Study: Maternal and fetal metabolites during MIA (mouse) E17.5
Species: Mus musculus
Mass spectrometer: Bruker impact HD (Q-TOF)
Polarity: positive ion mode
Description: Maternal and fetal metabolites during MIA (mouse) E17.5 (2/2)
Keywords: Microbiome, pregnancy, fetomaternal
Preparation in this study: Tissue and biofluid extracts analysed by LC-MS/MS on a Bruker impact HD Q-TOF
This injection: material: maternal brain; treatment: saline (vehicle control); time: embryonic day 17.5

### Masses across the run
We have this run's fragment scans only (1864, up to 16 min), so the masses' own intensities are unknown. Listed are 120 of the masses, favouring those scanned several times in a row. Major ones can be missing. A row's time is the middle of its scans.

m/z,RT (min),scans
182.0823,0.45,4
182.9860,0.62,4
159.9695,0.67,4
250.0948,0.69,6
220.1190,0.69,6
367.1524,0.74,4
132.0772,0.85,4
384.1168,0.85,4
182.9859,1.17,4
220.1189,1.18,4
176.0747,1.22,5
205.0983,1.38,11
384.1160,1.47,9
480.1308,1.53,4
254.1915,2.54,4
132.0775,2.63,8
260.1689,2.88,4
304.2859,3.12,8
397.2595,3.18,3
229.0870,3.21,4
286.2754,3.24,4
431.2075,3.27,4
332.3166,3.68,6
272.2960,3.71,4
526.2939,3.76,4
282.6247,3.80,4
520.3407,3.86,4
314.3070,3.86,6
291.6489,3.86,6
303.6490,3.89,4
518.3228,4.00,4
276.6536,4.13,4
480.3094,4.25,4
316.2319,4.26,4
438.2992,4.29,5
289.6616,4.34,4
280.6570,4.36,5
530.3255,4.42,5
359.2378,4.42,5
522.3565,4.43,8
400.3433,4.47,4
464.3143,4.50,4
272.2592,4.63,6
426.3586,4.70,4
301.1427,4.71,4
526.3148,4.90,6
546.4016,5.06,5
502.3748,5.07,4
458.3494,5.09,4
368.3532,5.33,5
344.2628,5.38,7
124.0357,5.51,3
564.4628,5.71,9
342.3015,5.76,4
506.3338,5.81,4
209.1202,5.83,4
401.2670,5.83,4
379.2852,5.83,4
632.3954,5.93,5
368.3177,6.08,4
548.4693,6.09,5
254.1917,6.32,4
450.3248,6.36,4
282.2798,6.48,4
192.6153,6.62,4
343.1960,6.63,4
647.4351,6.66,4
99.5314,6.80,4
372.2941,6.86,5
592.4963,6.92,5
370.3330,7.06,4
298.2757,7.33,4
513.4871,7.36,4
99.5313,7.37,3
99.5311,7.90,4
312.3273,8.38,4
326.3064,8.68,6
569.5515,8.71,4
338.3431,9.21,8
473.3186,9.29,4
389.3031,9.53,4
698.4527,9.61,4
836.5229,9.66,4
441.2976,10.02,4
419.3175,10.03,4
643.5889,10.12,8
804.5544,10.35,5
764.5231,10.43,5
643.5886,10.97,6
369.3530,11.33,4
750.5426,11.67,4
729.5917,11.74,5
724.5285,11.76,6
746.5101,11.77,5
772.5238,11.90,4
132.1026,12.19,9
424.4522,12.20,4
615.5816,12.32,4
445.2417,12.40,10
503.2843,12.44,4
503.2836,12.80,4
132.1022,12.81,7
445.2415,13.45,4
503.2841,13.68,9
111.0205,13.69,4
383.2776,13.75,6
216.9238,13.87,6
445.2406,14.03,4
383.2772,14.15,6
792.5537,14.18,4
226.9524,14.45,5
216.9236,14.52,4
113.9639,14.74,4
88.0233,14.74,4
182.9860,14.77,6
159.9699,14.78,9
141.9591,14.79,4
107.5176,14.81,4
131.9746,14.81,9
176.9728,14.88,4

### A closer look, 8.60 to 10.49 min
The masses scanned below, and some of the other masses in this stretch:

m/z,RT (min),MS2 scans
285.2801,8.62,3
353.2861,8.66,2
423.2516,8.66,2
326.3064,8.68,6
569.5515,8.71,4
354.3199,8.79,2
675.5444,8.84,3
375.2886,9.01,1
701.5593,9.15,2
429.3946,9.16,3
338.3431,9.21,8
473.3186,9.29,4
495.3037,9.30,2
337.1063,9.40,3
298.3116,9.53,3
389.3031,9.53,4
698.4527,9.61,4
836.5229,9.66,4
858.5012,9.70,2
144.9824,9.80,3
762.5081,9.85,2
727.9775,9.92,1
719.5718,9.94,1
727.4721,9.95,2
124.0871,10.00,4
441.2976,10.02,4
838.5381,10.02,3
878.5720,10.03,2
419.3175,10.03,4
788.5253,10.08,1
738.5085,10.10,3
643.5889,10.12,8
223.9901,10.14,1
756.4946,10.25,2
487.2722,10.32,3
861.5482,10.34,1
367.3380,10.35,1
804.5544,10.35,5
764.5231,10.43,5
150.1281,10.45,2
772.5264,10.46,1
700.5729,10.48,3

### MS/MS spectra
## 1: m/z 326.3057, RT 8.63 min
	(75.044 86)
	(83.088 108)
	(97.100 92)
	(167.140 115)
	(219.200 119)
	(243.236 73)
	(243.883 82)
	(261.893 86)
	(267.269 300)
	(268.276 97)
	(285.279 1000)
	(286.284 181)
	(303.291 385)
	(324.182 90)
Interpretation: The ion is C20H40NO2+. (p = 0.97).
Annotated peaks: m/z 75.044 C3H7O2+; m/z 267.269 C18H35O+ loss of C2H5NO; m/z 285.279 C18H37O2+ loss of C2H3N

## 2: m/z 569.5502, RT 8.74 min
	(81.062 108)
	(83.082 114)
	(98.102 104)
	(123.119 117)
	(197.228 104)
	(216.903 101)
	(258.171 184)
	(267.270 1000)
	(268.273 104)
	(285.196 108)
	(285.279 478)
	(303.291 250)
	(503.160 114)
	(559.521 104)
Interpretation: Ion formula probably C36H73O4+. A better scan would help confirm this.

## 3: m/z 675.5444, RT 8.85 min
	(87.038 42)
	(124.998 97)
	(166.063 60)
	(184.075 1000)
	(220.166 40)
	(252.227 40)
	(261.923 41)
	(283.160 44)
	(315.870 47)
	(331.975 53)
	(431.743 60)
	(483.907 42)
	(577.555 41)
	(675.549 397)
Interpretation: Probably SM 32:1;O2, C37H75N2O6P, as [M+H]+. (p = 0.79).
Annotated peaks: m/z 124.998 C4HN2O3+; m/z 166.063 C5H13NO3P+; m/z 184.075 C12H10NO+; m/z 675.549 precursor

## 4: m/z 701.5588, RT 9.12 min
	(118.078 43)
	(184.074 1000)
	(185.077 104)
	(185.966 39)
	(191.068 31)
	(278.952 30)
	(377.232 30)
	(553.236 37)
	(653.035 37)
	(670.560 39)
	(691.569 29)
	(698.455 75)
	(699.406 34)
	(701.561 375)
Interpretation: SM 34:2;O2, C39H77N2O6P, [M+H]+; sphingomyelin by its class-specific fragments.
Annotated peaks: m/z 184.074 C5H15NO4P+; m/z 701.561 precursor

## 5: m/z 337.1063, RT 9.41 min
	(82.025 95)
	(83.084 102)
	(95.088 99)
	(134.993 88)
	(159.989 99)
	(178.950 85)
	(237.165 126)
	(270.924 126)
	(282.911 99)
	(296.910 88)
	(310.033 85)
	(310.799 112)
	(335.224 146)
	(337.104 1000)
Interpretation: Ion formula probably C18H18NaO5+. The call may need more than this one scan.

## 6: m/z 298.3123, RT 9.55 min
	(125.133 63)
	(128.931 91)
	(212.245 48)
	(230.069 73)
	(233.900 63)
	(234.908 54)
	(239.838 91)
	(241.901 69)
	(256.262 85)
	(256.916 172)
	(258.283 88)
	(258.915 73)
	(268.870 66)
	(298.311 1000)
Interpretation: Ion formula probably C19H40NO+. A better scan would help confirm this.

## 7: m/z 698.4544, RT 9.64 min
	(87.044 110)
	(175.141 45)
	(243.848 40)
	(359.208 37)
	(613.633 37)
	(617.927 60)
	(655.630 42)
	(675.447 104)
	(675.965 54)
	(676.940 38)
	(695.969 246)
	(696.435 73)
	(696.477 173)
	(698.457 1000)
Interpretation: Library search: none. No confident formula. Fragments with one fitting formula: 87.044 C4H7O2+.

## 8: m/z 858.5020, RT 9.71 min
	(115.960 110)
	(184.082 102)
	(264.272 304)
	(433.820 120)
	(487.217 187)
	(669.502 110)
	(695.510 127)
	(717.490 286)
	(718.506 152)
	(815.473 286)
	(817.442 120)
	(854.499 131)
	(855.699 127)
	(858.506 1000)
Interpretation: Ion formula probably C49H74NNaO8P+. Another ion of the same compound would help confirm this.

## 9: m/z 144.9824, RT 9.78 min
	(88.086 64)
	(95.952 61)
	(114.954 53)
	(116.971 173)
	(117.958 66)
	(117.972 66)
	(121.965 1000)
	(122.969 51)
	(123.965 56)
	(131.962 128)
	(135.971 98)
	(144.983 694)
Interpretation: Likely inorganic or metal-containing ion. A better scan would help confirm this. (p = 0.78)

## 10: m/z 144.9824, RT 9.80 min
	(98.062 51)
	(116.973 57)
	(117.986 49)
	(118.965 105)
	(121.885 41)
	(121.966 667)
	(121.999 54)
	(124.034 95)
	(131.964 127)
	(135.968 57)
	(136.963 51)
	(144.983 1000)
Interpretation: Likely inorganic or metal-containing ion. A better scan would help confirm this. (p = 0.78)

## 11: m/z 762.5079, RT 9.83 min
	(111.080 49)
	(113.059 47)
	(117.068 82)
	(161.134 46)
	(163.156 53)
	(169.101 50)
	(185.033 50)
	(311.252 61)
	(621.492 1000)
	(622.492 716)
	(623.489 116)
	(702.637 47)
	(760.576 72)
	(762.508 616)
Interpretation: phosphatidylethanolamine; PE 38:7; C43H72NO8P; [M+H]+.
Annotated peaks: m/z 111.080 C7H11O+; m/z 113.059 C6H9O2+; m/z 161.134 C12H17+; m/z 169.101 C13H13+; m/z 621.492 C37H68NO4P+•; m/z 762.508 precursor

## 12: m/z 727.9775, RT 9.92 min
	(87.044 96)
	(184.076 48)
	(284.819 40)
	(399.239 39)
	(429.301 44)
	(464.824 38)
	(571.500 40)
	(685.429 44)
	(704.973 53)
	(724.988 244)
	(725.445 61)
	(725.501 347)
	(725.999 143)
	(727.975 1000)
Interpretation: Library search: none. No confident formula. Fragments with one fitting formula: 87.044 C4H7O2+.

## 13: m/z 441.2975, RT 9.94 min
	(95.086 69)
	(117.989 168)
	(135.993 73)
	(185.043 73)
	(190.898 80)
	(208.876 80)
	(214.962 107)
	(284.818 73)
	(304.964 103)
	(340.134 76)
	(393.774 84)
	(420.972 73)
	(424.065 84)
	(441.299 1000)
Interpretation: Ion formula probably C26H42NaO4+. Another ion of the same compound would help confirm this.

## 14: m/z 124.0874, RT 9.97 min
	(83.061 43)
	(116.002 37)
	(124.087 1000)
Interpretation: Ion formula probably C6H10N3+. A better scan would help confirm this. (p = 0.82).
Annotated peaks: m/z 83.061 C4H7N2+ loss of C2H3N; m/z 124.087 precursor

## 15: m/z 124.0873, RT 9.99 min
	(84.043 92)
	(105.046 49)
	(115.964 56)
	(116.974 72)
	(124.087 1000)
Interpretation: Ion formula probably C6H10N3+.

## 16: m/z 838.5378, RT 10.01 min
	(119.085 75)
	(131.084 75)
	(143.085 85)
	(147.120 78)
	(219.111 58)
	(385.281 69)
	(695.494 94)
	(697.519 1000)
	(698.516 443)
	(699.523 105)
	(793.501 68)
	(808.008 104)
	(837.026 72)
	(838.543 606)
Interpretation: Lipid: PE 44:11 (C49H76NO8P, [M+H]+).
Annotated peaks: m/z 119.085 C9H11+; m/z 143.085 C11H11+; m/z 838.543 precursor

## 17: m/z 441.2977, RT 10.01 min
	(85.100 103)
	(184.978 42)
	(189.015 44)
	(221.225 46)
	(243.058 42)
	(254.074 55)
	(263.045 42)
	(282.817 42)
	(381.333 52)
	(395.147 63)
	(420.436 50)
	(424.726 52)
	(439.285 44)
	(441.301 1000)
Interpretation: Ion formula probably C26H42NaO4+. Another ion of the same compound would help confirm this.

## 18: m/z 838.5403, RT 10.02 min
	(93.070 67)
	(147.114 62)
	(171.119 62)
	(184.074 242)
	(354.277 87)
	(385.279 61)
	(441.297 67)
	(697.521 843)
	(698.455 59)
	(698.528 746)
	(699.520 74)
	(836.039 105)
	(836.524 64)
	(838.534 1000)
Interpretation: Ion formula probably C49H77NO8P+. (p = 0.74). Likely class: Glycerophospholipids.
Annotated peaks: m/z 93.070 C7H9+; m/z 184.074 C5H15NO4P+; m/z 354.277 C17H41NO4P+; m/z 441.297 C21H46O7P+; m/z 697.521 C47H69O4+; m/z 698.455 C41H65NO6P+; m/z 698.528 C43H73NO4P+; m/z 838.534 precursor

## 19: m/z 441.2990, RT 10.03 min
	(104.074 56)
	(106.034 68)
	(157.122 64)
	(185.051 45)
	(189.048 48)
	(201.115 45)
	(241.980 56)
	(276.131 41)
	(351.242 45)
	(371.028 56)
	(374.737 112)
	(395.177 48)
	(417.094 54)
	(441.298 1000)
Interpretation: The ion is C26H42NaO4+. Another ion of the same compound would help confirm this.

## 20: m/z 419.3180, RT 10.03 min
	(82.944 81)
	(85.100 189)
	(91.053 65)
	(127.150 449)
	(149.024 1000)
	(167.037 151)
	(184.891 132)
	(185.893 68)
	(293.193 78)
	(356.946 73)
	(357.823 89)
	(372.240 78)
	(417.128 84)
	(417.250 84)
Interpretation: C26H43O4+; most likely C26H42O4 as [M+H]+. No structure assigned. (p = 0.76). Likely class: Benzene and substituted derivatives.
Annotated peaks: m/z 149.024 C8H5O3+
Ranked candidates for C26H42O4 [M+H]+: Diisononyl phthalate, CC(C)CCCCCCOC(=O)c1ccccc1C(=O)OCCCCCCC(C)C 26%; Octyl decyl phthalate, CCCCCCCCCCOC(=O)c1ccccc1C(=O)OCCCCCCCC 4%; Dinonyl phthalate, CCCCCCCCCOC(=O)c1ccccc1C(=O)OCCCCCCCCC 3%; none of these 67%

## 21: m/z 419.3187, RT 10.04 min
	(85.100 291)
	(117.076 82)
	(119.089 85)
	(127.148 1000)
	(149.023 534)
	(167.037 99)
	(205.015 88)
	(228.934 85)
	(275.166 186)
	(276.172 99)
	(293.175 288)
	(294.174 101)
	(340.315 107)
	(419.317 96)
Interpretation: C26H43O4+; most likely C26H42O4 as [M+H]+. No structure assigned. (p = 0.71). Likely class: Benzene and substituted derivatives. A better scan would help confirm this.
Annotated peaks: m/z 127.148 C9H19+; m/z 149.023 C8H5O3+; m/z 275.166 C17H23O3+; m/z 293.175 C17H25O4+; m/z 419.317 precursor
Ranked candidates for C26H42O4 [M+H]+: Diisononyl phthalate, CC(C)CCCCCCOC(=O)c1ccccc1C(=O)OCCCCCCC(C)C 21%; Octyl decyl phthalate, CCCCCCCCCCOC(=O)c1ccccc1C(=O)OCCCCCCCC 3%; Dinonyl phthalate, CCCCCCCCCOC(=O)c1ccccc1C(=O)OCCCCCCCCC 3%; none of these 73%

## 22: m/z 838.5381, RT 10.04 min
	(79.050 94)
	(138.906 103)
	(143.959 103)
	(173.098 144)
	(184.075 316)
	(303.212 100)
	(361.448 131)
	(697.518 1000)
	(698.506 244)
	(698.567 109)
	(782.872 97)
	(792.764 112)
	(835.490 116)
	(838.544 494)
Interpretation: Ion formula probably C47H78NNaO8P+. (p = 0.50).
Annotated peaks: m/z 184.075 C12H10NO+; m/z 303.212 C23H27+; m/z 698.567 C44H77NO3P+; m/z 838.544 precursor

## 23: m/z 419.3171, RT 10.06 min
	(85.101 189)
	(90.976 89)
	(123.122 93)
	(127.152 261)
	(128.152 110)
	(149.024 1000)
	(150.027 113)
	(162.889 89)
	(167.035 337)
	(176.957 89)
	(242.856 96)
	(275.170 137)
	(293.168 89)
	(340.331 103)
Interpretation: C26H43O4+; most likely C26H42O4 as [M+H]+. No structure assigned. (p = 0.81). Likely class: Benzene and substituted derivatives.
Annotated peaks: m/z 85.101 C6H13+; m/z 149.024 C8H5O3+; m/z 167.035 C8H7O4+
Ranked candidates for C26H42O4 [M+H]+: bis(4,6-dimethylheptan-2-yl) benzene-1,2-dicarboxylate, CC(C)CC(C)CC(C)OC(=O)c1ccccc1C(=O)OC(C)CC(C)CC(C)C 15%; Diisononyl phthalate, CC(C)CCCCCCOC(=O)c1ccccc1C(=O)OCCCCCCC(C)C 9%; none of these 76%

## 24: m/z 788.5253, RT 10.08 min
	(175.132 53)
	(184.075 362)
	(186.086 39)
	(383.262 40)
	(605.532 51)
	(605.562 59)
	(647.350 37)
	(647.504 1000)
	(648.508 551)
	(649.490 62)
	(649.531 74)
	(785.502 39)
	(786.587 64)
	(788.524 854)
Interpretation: Ion formula probably C45H75NO8P+. (p = 0.81). Likely class: Glycerophospholipids.
Annotated peaks: m/z 605.532 C42H69O2+; m/z 647.504 C43H67O4+; m/z 788.524 precursor

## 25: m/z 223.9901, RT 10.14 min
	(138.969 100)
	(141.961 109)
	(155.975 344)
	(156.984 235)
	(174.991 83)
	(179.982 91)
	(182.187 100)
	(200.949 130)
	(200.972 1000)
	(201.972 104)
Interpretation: Likely inorganic or metal-containing ion. (p = 0.80)

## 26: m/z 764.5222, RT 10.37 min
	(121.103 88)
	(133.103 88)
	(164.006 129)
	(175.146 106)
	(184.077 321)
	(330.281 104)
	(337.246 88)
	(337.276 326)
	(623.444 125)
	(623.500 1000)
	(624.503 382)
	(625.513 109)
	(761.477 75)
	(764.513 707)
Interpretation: Precursor ion composition C43H75NO8P+; no structure assigned.
Annotated peaks: m/z 184.077 C12H10NO+; m/z 330.281 C22H36NO+; m/z 623.444 C36H64O6P+

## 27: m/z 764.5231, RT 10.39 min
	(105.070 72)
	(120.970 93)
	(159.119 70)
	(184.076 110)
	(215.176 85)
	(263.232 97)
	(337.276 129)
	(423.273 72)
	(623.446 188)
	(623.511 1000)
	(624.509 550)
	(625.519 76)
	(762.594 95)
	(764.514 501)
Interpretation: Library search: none. No confident formula. Fragments with one fitting formula: 105.070 C8H9+.

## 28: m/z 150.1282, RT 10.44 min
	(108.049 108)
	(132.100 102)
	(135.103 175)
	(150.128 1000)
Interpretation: Ion formula probably C10H16N+.

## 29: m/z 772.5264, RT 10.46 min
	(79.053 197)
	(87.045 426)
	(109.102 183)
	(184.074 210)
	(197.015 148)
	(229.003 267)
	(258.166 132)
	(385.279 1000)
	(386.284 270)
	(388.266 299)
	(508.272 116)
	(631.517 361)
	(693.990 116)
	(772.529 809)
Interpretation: Ion formula probably C45H75NO7P+. (p = 0.89). Likely class: Glycerophospholipids. A better scan would help confirm this.
Annotated peaks: m/z 87.045 C4H7O2+; m/z 184.074 C5H15NO4P+; m/z 385.279 C28H35N+•; m/z 388.266 C27H34NO+; m/z 772.529 precursor

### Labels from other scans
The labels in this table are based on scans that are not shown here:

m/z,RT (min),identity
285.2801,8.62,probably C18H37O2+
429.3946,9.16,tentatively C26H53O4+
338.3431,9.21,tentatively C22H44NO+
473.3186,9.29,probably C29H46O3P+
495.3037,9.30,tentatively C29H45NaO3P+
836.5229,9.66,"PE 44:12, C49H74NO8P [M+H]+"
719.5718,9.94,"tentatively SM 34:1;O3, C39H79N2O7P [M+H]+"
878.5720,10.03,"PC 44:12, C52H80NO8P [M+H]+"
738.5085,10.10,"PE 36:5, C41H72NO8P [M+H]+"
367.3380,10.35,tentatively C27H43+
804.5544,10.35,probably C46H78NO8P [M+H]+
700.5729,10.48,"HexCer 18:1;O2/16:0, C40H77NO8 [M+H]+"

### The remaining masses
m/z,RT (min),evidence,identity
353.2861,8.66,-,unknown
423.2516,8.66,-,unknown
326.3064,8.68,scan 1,C20H40NO2+
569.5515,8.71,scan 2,tentatively C36H73O4+
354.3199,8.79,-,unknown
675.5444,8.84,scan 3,"likely SM 32:1;O2, C37H75N2O6P [M+H]+"
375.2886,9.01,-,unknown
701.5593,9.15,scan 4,"SM 34:2;O2, C39H77N2O6P [M+H]+"
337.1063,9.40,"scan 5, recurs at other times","tentatively C18H18NaO5+ (perhaps background, or a peak's tail)"
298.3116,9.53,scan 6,tentatively C19H40NO+
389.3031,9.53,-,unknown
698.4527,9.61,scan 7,unknown
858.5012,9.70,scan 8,tentatively C49H74NNaO8P+
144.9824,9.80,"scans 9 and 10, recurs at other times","probably an inorganic or metal-containing ion (perhaps background, or a peak's tail)"
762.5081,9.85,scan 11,"PE 38:7, C43H72NO8P [M+H]+"
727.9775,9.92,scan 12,unknown
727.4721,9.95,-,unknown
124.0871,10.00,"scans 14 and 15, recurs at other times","tentatively C6H10N3+ (perhaps background, or a peak's tail)"
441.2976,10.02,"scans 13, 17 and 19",tentatively C26H42NaO4+
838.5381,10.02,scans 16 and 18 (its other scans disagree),"PE 44:11, C49H76NO8P [M+H]+"
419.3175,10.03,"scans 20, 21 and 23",probably C26H42O4 [M+H]+
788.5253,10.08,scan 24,tentatively C45H75NO8P+
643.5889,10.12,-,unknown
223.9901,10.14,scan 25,probably an inorganic or metal-containing ion
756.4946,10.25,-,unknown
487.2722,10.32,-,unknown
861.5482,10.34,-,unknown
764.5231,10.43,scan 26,C43H75NO8P+
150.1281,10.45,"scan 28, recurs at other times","tentatively C10H16N+ (perhaps background, or a peak's tail)"
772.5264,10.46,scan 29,tentatively C45H75NO7P+